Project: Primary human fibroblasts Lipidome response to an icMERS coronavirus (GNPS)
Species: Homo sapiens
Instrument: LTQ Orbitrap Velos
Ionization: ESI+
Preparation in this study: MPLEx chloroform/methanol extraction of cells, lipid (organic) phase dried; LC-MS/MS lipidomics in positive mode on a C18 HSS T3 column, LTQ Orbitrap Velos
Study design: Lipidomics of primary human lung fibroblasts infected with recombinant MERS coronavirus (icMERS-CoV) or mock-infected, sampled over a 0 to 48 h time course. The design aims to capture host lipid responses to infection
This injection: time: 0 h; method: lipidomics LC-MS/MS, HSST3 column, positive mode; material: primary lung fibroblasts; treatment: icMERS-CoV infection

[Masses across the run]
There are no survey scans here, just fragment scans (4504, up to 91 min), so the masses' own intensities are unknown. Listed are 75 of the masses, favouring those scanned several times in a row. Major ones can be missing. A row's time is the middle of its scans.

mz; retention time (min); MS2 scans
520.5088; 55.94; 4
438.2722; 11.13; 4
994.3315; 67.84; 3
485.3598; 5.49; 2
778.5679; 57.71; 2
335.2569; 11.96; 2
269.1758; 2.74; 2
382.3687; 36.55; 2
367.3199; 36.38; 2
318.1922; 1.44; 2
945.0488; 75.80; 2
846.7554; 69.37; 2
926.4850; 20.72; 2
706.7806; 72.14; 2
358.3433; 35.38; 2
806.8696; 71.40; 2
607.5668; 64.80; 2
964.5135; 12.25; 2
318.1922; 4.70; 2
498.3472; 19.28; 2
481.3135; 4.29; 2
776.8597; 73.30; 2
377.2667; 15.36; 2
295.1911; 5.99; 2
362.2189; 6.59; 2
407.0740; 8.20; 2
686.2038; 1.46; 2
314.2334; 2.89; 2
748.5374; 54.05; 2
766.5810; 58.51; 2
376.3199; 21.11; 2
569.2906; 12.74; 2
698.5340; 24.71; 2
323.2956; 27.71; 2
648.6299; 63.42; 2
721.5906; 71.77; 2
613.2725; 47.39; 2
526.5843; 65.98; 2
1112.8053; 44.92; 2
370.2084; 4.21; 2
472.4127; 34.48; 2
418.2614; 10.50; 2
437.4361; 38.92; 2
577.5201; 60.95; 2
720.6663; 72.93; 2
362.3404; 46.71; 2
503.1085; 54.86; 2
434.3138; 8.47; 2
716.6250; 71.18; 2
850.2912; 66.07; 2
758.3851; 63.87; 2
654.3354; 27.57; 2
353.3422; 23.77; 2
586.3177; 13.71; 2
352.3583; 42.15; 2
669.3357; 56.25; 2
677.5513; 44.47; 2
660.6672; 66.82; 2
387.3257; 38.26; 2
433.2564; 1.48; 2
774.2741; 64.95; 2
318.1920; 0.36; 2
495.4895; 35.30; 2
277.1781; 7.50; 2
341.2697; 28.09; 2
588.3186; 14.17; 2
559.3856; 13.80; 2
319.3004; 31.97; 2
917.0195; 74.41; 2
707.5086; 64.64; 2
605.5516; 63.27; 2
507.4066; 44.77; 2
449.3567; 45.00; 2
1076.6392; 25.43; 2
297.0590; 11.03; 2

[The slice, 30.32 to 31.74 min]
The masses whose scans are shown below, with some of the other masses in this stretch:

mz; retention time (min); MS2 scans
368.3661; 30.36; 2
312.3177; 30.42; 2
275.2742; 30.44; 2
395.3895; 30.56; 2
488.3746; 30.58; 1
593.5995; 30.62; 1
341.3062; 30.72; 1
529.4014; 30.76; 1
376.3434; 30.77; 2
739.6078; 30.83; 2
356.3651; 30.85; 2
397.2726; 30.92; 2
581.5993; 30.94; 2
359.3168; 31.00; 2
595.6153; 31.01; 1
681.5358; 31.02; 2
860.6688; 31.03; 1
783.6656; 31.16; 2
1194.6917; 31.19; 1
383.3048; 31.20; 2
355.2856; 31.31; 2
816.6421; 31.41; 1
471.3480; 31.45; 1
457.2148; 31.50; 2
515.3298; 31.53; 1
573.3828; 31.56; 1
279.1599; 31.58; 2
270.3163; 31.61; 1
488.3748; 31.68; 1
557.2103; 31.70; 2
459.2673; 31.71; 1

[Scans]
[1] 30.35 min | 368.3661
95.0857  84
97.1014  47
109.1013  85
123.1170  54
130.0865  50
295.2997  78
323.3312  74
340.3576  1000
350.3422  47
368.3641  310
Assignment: Fragments with one fitting formula: 123.1170 C9H15+, 109.1013 C8H13+, 95.0857 C7H11+. No formula scored well. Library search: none.

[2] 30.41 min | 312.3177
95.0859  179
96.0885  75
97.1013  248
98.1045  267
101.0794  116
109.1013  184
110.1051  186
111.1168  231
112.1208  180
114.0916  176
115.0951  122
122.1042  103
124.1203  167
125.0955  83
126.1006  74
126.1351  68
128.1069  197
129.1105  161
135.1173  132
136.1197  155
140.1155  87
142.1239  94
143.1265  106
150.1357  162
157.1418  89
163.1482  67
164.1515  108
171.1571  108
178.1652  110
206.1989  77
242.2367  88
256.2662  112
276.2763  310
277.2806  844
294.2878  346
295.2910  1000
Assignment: Losses from the precursor: NH3 to 295.2910, H2O + NH3 to 277.2806. Fragments with one fitting formula: 111.1168 C8H15+, 109.1013 C8H13+, 97.1013 C7H13+, 95.0859 C7H11+. No formula scored well. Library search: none.

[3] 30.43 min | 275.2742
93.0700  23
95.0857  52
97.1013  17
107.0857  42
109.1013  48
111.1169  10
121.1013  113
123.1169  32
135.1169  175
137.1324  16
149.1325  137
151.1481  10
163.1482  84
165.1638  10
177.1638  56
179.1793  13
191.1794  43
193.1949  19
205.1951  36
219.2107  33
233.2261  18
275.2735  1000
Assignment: The ion is C20H35+. Likely class: Unsaturated hydrocarbons.
Annotated peaks:
  275.2735 C20H35+ precursor
  233.2261 C17H29+ loss of C3H6
  219.2107 C16H27+ loss of C4H8
  205.1951 C15H25+ loss of C5H10
  193.1949 C14H25+ loss of C6H10
  191.1794 C14H23+ loss of C6H12
  179.1793 C13H23+ loss of C7H12
  177.1638 C13H21+ loss of C7H14
  165.1638 C12H21+
  163.1482 C12H19+
  151.1481 C11H19+
  149.1325 C11H17+
  137.1324 C10H17+
  135.1169 C10H15+
  123.1169 C9H15+
  121.1013 C9H13+
  111.1169 C8H15+
  109.1013 C8H13+
  107.0857 C8H11+
  97.1013 C7H13+
  95.0857 C7H11+
  93.0700 C7H9+

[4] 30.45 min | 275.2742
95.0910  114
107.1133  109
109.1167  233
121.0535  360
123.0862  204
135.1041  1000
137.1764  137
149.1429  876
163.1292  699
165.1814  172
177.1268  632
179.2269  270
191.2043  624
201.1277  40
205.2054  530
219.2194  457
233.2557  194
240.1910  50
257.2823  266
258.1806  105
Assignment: The ion is C20H35+. This scan alone may not settle the call. Much of the strong signal is not assigned to this ion.

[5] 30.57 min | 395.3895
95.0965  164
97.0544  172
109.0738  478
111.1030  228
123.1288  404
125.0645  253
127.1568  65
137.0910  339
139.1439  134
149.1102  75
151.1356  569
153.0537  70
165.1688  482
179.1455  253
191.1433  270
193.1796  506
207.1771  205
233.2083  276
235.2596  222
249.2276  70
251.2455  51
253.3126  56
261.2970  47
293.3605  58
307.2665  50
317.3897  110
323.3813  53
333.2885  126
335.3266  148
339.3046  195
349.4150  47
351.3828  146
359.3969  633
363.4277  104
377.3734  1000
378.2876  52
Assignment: The ion is C26H51O2+. This scan alone may not settle the call. Much of the strong signal is not assigned to this ion.

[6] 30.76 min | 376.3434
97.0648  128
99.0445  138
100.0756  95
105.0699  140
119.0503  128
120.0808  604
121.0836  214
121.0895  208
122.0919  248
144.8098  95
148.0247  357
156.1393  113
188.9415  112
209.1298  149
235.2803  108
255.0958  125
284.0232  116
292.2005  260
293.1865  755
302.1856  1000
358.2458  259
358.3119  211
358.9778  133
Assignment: Fragments with one fitting formula: 156.1393 C9H18NO+, 120.0808 C8H10N+, 105.0699 C8H9+, 99.0445 C5H7O2+. Possible markers: 120.0808 (phenylalanine immonium). No formula scored well. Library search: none.

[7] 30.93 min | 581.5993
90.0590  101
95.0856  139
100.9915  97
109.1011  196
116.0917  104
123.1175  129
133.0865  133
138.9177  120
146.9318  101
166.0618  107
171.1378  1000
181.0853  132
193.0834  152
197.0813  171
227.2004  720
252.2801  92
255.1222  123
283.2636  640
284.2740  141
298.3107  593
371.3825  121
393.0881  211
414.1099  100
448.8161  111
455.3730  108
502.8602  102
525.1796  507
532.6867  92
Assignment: Fragments with one fitting formula: 133.0865 C6H13O3+, 123.1175 C9H15+, 109.1011 C8H13+, 95.0856 C7H11+. Candidate ion formulas, none certain: C37H77N2O2+ 0.21. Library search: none.

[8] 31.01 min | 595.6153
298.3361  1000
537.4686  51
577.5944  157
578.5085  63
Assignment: Best ion formula, uncertain: C38H79N2O2+.

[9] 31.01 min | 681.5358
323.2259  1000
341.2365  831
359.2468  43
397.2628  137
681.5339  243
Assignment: Candidate ion formulas, none certain: C37H79O6P2+ 0.66. If right, neutral C37H78O6P2, [M+H]+. If C37H79O6P2+: assigned ions: 397.2628 C19H43O4P2+, 359.2468 C16H41O4P2+, 341.2365 C16H39O3P2+. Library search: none.

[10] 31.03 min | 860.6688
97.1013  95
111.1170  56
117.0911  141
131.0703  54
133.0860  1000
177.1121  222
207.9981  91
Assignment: C44H94NO14+; most likely C44H90O14 as [M+NH4]+. No structure assigned. Likely class: Organooxygen compounds.
Structure candidates for C44H90O14 [M+NH4]+, most likely first:
  CCCCCCCCCCCCCCCCCCOCCOCCOCCOCCOCCOCCOCCOCCOCCOCCOCCOCCOCCO, p=0.53
  none of these, p=0.47
Annotated peaks:
  177.1121 C8H17O4+
  133.0860 C6H13O3+
  131.0703 C6H11O3+
  117.0911 C6H13O2+
  111.1170 C8H15+
  97.1013 C7H13+

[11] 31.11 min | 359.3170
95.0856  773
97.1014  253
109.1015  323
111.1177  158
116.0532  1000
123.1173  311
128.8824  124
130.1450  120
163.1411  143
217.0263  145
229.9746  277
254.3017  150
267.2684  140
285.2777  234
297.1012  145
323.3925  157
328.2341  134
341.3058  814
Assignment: The ion is C21H43O4+.
Annotated peaks:
  341.3058 C21H41O3+ loss of H2O
  285.2777 C18H37O2+ loss of C3H6O2
  267.2684 C18H35O+ loss of C3H8O3
  123.1173 C9H15+
  111.1177 C8H15+
  109.1015 C8H13+
  97.1014 C7H13+
  95.0856 C7H11+

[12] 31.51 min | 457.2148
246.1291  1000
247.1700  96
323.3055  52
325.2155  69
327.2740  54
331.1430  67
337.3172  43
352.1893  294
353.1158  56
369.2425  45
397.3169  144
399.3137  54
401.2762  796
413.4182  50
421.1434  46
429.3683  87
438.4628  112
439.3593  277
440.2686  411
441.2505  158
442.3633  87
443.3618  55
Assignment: Best ion formula, uncertain: C29H25N6+. This scan alone may not settle the call.

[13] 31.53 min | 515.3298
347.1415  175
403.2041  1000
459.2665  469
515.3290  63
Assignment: C31H48O4P+; most likely C31H47O4P as [M+H]+. No structure assigned.
Annotated peaks:
  515.3290 C31H48O4P+ precursor
  459.2665 C27H40O4P+ loss of C4H8
  403.2041 C23H32O4P+
  347.1415 C19H24O4P+

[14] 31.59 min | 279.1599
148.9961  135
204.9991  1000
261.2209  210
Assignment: The ion is C16H23O4+. This scan alone may not settle the call. Much of the strong signal is not assigned to this ion.

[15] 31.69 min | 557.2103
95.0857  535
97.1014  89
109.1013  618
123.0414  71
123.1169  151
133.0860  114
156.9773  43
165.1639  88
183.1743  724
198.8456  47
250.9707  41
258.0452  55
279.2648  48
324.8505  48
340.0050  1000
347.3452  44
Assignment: Fragments with one fitting formula: 165.1639 C12H21+, 123.1169 C9H15+, 109.1013 C8H13+, 97.1014 C7H13+, 95.0857 C7H11+. No formula scored well. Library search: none.

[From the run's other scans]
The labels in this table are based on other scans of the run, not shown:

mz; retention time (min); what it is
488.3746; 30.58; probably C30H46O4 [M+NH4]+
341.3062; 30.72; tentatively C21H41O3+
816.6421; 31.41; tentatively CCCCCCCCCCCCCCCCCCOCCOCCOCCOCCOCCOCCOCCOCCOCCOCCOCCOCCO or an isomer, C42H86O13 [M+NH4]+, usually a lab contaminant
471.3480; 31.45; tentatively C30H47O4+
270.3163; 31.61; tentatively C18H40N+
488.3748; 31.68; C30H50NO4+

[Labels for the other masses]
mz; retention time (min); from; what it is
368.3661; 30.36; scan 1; not assigned
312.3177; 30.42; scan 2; not assigned
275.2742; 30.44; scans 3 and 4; C20H35+
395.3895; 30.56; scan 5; probably C26H51O2+ (the spectrum may be mixed)
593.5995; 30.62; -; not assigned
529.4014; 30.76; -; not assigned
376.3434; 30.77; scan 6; not assigned
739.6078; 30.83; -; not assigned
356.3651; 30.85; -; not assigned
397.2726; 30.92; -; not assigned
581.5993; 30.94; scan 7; not assigned
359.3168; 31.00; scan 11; C21H43O4+
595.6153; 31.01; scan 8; tentatively C38H79N2O2+
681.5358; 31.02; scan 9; not assigned
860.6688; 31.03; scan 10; probably C44H90O14 [M+NH4]+
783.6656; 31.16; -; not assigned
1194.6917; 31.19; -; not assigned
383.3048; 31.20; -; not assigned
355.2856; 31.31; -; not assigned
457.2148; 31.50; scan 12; tentatively C29H25N6+
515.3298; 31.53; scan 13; probably C31H47O4P [M+H]+
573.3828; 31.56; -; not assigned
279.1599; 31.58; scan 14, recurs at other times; probably C16H23O4+ (the spectrum may be mixed) (perhaps background, or a peak's tail)
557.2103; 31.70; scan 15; not assigned
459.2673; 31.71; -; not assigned